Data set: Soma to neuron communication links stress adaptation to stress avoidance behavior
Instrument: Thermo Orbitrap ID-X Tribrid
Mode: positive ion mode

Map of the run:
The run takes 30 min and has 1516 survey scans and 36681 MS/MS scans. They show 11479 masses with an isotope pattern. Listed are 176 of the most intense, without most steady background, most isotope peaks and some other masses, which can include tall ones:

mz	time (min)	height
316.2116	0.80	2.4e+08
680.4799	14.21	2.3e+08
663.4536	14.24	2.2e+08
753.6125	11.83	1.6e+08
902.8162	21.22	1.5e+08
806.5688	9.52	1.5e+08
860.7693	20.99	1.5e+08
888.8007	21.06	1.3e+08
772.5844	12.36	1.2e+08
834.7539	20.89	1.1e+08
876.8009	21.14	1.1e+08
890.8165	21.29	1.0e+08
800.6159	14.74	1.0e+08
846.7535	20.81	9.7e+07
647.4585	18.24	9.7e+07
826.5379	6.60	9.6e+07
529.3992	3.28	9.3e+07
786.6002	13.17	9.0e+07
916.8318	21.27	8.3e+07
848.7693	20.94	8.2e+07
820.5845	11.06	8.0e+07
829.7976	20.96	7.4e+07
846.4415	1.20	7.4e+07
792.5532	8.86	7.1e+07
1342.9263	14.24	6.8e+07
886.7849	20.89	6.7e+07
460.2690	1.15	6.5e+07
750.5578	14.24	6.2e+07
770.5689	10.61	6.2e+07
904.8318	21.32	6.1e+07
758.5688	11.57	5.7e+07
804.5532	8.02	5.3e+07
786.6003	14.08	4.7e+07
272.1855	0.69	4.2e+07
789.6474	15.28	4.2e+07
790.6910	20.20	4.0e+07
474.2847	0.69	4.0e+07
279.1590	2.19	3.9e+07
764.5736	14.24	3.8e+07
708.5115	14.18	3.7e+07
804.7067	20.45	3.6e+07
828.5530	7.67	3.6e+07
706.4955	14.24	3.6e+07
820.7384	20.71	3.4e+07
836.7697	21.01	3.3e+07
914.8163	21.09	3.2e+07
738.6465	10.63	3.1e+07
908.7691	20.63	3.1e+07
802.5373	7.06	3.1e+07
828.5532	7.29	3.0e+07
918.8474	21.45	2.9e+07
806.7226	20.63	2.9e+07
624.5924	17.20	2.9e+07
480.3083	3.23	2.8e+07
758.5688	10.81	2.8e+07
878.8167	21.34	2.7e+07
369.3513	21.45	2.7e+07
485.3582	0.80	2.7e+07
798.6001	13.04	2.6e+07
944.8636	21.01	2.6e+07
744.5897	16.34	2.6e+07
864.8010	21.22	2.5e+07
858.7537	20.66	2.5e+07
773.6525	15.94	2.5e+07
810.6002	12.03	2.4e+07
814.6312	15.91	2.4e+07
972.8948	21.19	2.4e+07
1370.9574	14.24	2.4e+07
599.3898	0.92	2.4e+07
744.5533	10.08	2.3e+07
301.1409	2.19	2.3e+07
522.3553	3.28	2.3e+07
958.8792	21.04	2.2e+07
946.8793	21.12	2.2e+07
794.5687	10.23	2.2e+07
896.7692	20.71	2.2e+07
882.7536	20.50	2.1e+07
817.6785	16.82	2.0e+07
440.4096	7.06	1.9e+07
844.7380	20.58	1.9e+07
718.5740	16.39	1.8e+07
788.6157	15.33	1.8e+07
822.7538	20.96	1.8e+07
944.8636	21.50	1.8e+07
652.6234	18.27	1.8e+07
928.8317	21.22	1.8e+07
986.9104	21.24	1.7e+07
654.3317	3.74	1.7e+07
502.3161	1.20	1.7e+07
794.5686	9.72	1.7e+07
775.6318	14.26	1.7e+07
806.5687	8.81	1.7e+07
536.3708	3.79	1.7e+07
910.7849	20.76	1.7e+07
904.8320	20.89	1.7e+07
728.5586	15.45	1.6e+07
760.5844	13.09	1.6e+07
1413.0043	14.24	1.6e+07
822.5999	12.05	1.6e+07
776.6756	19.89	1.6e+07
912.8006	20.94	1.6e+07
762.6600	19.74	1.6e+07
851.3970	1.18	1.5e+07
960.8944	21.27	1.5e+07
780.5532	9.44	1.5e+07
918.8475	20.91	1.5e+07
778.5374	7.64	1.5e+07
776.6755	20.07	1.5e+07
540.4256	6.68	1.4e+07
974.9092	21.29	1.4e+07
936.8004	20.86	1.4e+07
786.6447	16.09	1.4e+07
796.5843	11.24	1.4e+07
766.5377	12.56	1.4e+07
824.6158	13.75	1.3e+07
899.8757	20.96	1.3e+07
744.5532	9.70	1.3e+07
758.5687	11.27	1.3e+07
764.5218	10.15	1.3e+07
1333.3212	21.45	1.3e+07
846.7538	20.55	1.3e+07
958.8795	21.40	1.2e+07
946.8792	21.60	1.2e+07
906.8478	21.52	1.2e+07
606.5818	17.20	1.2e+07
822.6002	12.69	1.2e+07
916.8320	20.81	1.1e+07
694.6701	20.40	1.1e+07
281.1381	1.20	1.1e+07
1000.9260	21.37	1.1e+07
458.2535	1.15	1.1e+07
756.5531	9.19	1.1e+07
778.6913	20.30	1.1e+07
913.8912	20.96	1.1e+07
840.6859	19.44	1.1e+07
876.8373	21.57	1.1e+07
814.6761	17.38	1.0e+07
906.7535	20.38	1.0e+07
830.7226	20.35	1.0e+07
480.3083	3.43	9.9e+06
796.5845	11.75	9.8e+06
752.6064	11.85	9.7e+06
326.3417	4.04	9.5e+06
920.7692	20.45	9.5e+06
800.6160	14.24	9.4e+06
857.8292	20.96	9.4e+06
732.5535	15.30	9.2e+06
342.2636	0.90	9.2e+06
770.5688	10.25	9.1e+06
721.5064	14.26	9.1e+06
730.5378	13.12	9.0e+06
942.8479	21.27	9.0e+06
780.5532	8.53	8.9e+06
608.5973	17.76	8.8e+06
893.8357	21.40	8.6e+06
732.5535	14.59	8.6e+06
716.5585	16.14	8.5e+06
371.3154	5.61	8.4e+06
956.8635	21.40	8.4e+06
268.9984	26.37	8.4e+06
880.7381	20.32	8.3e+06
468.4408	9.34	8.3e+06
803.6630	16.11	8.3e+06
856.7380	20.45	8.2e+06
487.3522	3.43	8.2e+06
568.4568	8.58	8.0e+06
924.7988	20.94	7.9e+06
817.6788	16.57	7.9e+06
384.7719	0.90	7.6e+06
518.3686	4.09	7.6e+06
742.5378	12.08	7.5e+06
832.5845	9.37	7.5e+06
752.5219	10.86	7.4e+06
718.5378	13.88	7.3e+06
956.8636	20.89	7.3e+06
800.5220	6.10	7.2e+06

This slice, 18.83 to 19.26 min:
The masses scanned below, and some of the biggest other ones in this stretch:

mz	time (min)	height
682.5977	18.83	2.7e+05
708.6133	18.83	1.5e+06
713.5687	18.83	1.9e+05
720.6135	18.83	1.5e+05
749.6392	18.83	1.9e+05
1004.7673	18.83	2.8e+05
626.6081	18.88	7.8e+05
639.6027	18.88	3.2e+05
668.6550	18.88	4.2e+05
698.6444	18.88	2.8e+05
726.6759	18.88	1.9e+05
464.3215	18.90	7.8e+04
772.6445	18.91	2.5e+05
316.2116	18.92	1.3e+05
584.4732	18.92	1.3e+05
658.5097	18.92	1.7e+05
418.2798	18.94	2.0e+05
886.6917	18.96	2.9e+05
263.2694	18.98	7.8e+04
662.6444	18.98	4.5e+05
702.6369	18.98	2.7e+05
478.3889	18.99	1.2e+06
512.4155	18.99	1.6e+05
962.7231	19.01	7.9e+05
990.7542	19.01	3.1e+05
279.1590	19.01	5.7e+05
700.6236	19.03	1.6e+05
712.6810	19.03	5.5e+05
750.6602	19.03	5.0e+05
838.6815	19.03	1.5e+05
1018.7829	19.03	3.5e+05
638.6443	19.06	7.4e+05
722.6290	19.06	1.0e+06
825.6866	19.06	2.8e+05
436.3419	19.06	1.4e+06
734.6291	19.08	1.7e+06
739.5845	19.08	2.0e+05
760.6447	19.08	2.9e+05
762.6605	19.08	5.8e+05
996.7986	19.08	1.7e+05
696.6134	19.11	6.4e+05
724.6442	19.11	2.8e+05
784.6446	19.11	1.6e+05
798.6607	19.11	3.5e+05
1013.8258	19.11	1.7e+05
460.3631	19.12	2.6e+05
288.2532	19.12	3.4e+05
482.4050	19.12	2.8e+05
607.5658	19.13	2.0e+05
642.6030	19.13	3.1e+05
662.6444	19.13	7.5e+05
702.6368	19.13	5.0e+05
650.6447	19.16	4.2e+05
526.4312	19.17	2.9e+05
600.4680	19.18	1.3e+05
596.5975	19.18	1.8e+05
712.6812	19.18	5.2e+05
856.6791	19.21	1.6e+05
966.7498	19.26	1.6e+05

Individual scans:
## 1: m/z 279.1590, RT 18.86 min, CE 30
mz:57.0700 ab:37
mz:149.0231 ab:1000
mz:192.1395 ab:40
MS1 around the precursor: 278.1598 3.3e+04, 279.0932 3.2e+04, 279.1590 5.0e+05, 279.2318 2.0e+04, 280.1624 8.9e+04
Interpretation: C16H23O4+; most likely C16H22O4 as [M+H]+. No structure assigned. Class: Benzene and substituted derivatives.
Candidates for C16H22O4 [M+H]+, with the chance of each: Dibutyl phthalate, CCCCOC(=O)c1ccccc1C(=O)OCCCC 32%; Diisobutyl phthalate, CC(C)COC(=O)c1ccccc1C(=O)OCC(C)C 7%; Octyl hydrogen phthalate, CCCCCCCCOC(=O)c1ccccc1C(=O)O 6%; something else 55%
Assigned peaks: 149.0231: C8H5O3+

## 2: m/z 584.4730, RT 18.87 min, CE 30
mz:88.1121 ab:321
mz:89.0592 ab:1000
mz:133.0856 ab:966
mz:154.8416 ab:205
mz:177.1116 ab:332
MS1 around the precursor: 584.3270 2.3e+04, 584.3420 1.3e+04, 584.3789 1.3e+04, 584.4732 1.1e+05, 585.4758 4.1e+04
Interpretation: Ion formula probably C30H66NO9+.
Assigned peaks: 89.0592: C4H9O2+; 133.0856: C6H13O3+; 177.1116: C8H17O4+

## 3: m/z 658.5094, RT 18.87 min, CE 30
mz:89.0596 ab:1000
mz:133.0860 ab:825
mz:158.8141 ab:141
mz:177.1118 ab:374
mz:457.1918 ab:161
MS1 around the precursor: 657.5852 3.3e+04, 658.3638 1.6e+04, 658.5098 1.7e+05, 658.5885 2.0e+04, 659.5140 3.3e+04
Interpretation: C33H72NO11+; most likely C33H68O11 as [M+NH4]+. No structure assigned. Class: Organooxygen compounds.
Candidates for C33H68O11 [M+NH4]+, with the chance of each: C13-Alcohol-10-ethoxylate, CCCCCCCCCCCCCOCCOCCOCCOCCOCCOCCOCCOCCOCCOCCO 15%; something else 85%
Assigned peaks: 89.0596: C4H9O2+; 133.0860: C6H13O3+; 177.1118: C8H17O4+

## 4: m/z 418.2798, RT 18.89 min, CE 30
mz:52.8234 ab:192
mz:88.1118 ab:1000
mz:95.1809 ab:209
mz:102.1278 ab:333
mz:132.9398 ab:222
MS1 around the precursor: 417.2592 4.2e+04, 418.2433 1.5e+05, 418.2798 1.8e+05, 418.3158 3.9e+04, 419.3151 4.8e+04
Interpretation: Ion formula probably C21H40NO7+. A better scan would help confirm this. The spectrum may be mixed.
Assigned peaks: 88.1118: C5H14N+; 102.1278: C6H16N+

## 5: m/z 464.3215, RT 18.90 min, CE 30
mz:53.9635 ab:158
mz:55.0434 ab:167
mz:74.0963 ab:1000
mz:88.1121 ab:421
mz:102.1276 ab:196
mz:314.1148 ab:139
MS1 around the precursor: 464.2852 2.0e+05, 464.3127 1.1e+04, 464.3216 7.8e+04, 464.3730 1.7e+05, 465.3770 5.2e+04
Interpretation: Fragments with one fitting formula: 102.1276 C6H16N+, 88.1121 C5H14N+, 74.0963 C4H12N+. Tentative formulas, best first: C23H46NO8+, score 0.56. The spectrum may be mixed.

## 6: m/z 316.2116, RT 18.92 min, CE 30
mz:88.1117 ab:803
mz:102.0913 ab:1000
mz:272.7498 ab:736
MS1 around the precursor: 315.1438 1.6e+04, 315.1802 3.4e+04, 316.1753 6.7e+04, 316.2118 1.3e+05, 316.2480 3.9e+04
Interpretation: Ion formula probably C16H30NO5+.
Assigned peaks: 88.1117: C5H14N+; 102.0913: C5H12NO+

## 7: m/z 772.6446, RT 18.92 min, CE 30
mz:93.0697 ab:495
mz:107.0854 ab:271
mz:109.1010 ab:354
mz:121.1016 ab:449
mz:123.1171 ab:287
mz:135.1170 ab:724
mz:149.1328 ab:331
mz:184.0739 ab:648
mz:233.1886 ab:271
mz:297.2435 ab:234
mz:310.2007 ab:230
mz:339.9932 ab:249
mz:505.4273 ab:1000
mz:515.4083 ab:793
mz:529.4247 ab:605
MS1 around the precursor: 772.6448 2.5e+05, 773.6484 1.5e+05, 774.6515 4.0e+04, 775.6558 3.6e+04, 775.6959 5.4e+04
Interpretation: Fragments with one fitting formula: 135.1170 C10H15+, 123.1171 C9H15+, 109.1010 C8H13+, 107.0854 C8H11+, 93.0697 C7H9+.

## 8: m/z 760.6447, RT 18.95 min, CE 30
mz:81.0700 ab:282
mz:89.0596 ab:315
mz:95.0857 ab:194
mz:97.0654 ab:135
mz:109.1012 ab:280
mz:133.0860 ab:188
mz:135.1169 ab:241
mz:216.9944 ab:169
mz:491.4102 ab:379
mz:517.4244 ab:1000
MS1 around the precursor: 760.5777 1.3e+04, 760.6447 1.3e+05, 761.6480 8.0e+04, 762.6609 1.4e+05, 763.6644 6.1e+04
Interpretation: [M+NH4]+ of TG 44:4, C47H82O6 (rule-based lipid annotation).
Assigned peaks: 81.0700: C6H9+; 95.0857: C7H11+; 97.0654: C6H9O+; 109.1012: C8H13+; 135.1169: C10H15+; 517.4244: C33H57O4+

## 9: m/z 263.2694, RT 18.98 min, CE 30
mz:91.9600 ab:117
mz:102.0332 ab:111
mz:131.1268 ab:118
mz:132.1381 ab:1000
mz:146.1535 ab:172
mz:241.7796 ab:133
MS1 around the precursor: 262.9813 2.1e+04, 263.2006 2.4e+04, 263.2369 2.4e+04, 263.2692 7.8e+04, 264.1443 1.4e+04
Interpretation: The ion at 132.1381 would be the monomer if this is a proton-bound dimer. Fragments with one fitting formula: 146.1535 C8H20NO+, 132.1381 C7H18NO+. The spectrum may be mixed.

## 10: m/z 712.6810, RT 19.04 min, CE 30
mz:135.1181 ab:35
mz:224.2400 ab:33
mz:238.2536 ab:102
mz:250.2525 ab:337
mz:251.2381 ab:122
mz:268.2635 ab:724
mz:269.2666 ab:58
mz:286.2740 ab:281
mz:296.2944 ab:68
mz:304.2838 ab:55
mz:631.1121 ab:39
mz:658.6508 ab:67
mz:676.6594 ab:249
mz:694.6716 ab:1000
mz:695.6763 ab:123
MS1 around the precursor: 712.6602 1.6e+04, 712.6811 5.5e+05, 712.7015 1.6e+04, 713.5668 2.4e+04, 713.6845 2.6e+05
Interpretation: C44H90NO5+; most likely C44H89NO5 as [M+H]+. No structure assigned. Class: Sphingolipids.
Assigned peaks: 250.2525: C17H32N+; 268.2635: C17H34NO+; 286.2740: C17H36NO2+; 296.2944: C19H38NO+; 304.2838: C17H38NO3+; 676.6594: C44H86NO3+; 694.6716: C44H88NO4+

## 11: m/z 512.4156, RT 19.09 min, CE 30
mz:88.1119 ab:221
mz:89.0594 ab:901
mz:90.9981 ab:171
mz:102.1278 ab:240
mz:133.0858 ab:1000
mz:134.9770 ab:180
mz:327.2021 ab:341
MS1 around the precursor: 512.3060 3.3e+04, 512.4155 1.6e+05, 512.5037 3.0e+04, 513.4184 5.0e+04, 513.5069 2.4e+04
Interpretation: Ion formula C26H58NO8+; adduct and structure open. Class: Organooxygen compounds.
Assigned peaks: 89.0594: C4H9O2+; 133.0858: C6H13O3+

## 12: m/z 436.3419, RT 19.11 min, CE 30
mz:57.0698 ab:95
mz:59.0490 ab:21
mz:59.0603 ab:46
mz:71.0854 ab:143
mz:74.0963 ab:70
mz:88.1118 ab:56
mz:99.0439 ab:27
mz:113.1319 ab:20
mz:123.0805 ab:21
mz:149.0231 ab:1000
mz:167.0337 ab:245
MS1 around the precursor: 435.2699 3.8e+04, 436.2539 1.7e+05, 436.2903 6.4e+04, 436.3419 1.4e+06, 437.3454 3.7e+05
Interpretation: C26H46NO4+; most likely C26H42O4 as [M+NH4]+. No structure assigned. Class: Benzene and substituted derivatives.
Assigned peaks: 57.0698: C4H9+; 71.0854: C5H11+; 149.0231: C8H5O3+; 167.0337: C8H7O4+

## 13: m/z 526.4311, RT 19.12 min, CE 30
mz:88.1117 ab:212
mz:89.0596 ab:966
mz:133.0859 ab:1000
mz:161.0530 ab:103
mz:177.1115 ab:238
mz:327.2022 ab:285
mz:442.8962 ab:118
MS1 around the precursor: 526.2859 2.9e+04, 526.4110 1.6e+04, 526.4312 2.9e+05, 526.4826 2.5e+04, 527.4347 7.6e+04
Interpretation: Ion formula C27H60NO8+; adduct and structure open. Class: Organooxygen compounds.

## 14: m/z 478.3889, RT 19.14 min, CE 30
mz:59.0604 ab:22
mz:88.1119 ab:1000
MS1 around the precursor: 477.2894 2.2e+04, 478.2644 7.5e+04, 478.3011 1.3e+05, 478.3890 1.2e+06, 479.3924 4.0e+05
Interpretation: Ion formula C29H52NO4+; adduct and structure open.
Assigned peaks: 88.1119: C5H14N+

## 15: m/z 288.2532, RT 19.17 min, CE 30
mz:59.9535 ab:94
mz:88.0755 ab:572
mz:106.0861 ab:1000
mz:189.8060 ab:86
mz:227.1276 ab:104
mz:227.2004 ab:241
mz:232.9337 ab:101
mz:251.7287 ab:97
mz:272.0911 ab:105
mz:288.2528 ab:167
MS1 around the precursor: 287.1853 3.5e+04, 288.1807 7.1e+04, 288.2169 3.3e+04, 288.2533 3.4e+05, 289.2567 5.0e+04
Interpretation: Lauryl diethanolamide, CCCCCCCCCCCC(=O)N(CCO)CCO or a close isomer (C16H33NO3, [M+H]+). Class: Fatty Acyls.
Candidates for C16H33NO3 [M+H]+, with the chance of each: Lauryl diethanolamide, CCCCCCCCCCCC(=O)N(CCO)CCO 15%; something else 85%
Assigned peaks: 88.0755: C4H10NO+; 106.0861: C4H12NO2+; 227.2004: C14H27O2+; 288.2528: C16H34NO3+ (precursor)

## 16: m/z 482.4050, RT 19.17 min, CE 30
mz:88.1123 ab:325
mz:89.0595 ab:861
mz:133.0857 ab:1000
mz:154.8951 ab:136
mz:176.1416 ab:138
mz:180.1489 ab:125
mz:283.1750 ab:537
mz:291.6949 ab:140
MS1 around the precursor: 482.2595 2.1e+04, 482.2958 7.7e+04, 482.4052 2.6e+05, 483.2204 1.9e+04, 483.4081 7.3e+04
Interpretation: Ion formula C25H56NO7+; adduct and structure open. Class: Organooxygen compounds.
Assigned peaks: 283.1750: C12H27O7+

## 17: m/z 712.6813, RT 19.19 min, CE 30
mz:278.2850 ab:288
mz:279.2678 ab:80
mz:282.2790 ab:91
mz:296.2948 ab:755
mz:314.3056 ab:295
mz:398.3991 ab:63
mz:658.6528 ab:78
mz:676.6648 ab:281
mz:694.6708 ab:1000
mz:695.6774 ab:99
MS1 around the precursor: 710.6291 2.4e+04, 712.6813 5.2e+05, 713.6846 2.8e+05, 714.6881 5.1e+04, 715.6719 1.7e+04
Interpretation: C44H90NO5+; most likely C44H89NO5 as [M+H]+. No structure assigned. Class: Sphingolipids.
Assigned peaks: 279.2678: C19H35O+; 282.2790: C18H36NO+; 296.2948: C19H38NO+; 314.3056: C19H40NO2+; 398.3991: C25H52NO2+; 694.6708: C44H88NO4+

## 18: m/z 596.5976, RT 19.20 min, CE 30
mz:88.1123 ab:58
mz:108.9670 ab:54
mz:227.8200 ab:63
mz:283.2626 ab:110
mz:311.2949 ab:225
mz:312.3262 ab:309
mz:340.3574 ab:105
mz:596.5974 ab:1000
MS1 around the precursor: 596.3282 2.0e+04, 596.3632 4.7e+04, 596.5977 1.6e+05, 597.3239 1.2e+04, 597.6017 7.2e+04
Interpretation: Ion formula C38H78NO3+; adduct and structure open. Class: Fatty Acyls.
Assigned peaks: 283.2626: C18H35O2+; 311.2949: C20H39O2+; 312.3262: C20H42NO+; 340.3574: C22H46NO+; 596.5974: C38H78NO3+ (precursor)

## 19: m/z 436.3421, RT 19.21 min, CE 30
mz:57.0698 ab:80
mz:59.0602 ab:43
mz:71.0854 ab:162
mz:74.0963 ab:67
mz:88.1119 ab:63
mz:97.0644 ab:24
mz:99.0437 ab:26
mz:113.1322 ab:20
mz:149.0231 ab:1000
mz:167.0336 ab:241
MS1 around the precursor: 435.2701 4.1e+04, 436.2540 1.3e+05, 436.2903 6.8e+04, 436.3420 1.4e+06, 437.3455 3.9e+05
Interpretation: C26H46NO4+; most likely C26H42O4 as [M+NH4]+. No structure assigned. Class: Benzene and substituted derivatives.
Assigned peaks: 57.0698: C4H9+; 71.0854: C5H11+; 149.0231: C8H5O3+; 167.0336: C8H7O4+

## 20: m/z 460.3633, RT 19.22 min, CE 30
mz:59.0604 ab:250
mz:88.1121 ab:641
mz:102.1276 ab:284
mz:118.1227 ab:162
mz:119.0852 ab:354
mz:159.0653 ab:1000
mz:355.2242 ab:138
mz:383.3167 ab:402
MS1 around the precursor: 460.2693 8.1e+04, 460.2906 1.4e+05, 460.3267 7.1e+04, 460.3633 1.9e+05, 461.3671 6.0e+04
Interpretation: Ion formula C25H50NO6+; adduct and structure open.
Assigned peaks: 119.0852: C9H11+; 159.0653: C7H11O4+

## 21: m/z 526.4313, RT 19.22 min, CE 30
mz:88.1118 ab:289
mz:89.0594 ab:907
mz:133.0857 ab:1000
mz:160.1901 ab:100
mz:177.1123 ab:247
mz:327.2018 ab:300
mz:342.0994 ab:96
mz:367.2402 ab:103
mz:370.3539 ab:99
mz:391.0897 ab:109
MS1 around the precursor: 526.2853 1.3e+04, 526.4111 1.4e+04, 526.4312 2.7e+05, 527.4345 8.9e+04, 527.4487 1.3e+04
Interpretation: Ion formula C27H60NO8+; adduct and structure open. Class: Organooxygen compounds.

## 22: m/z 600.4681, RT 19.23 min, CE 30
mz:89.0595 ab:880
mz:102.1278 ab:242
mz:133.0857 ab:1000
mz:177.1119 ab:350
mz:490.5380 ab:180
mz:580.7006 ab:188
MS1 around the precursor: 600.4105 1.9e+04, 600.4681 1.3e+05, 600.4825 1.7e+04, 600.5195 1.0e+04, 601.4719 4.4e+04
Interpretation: Ion formula C30H66NO10+; adduct and structure open. Class: Organooxygen compounds.
Assigned peaks: 89.0595: C4H9O2+; 133.0857: C6H13O3+; 177.1119: C8H17O4+

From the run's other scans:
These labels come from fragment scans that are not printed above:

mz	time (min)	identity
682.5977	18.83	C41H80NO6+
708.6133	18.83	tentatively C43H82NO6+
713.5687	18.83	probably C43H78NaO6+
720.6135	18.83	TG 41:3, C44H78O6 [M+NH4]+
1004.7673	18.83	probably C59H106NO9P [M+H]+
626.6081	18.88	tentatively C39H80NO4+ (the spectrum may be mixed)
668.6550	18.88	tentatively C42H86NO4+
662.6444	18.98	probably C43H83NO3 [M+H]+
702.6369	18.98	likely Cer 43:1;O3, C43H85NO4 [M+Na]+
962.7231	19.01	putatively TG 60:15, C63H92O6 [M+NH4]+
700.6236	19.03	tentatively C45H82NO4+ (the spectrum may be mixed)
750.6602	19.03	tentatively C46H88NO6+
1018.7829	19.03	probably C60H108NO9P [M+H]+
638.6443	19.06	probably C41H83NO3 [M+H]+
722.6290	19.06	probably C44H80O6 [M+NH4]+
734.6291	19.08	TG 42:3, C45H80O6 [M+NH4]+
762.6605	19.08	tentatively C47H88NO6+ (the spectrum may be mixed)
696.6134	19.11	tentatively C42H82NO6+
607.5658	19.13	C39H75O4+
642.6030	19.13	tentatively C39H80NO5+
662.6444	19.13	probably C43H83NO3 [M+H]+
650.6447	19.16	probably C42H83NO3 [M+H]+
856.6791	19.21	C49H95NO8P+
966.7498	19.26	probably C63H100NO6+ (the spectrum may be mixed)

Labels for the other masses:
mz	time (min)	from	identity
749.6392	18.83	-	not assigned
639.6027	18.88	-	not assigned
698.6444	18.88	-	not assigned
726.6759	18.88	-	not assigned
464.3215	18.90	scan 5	not assigned
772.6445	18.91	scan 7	not assigned
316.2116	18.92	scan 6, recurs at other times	tentatively C16H30NO5+ (perhaps background, or a peak's tail)
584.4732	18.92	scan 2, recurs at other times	tentatively C30H66NO9+ (perhaps background, or a peak's tail)
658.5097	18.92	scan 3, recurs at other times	probably C33H68O11 [M+NH4]+ (perhaps background, or a peak's tail)
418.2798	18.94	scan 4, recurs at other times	tentatively C21H40NO7+ (the spectrum may be mixed) (perhaps background, or a peak's tail)
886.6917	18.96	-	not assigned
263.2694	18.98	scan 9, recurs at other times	not assigned (perhaps background, or a peak's tail)
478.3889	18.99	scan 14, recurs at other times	C29H52NO4+ (perhaps background, or a peak's tail)
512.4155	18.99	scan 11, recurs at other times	C26H58NO8+ (perhaps background, or a peak's tail)
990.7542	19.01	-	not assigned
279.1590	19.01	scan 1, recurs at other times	probably C16H22O4 [M+H]+ (perhaps background, or a peak's tail)
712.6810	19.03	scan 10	probably C44H89NO5 [M+H]+
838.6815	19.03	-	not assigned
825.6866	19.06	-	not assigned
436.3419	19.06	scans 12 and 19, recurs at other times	probably C26H42O4 [M+NH4]+ (perhaps background, or a peak's tail)
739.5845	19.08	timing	probably [M+Na]+ of the molecule that gives 734.6291 (TG 42:3)
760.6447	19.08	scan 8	TG 44:4, C47H82O6 [M+NH4]+
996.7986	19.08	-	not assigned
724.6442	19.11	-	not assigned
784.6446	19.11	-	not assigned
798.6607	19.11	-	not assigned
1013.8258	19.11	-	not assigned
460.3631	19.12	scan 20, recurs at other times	C25H50NO6+ (perhaps background, or a peak's tail)
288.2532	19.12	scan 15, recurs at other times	Lauryl diethanolamide or an isomer, C16H33NO3 [M+H]+, usually a lab contaminant (perhaps background, or a peak's tail)
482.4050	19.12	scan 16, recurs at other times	C25H56NO7+ (perhaps background, or a peak's tail)
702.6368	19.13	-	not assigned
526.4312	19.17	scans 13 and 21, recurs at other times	C27H60NO8+ (perhaps background, or a peak's tail)
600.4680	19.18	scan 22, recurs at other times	C30H66NO10+ (perhaps background, or a peak's tail)
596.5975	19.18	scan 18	C38H78NO3+
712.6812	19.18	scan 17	probably C44H89NO5 [M+H]+

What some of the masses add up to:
- At 19.08 min, 2 masses probably come from one molecule, TG 42:3 (C45H80O6): 734.6291 [M+NH4]+ and 739.5845 [M+Na]+.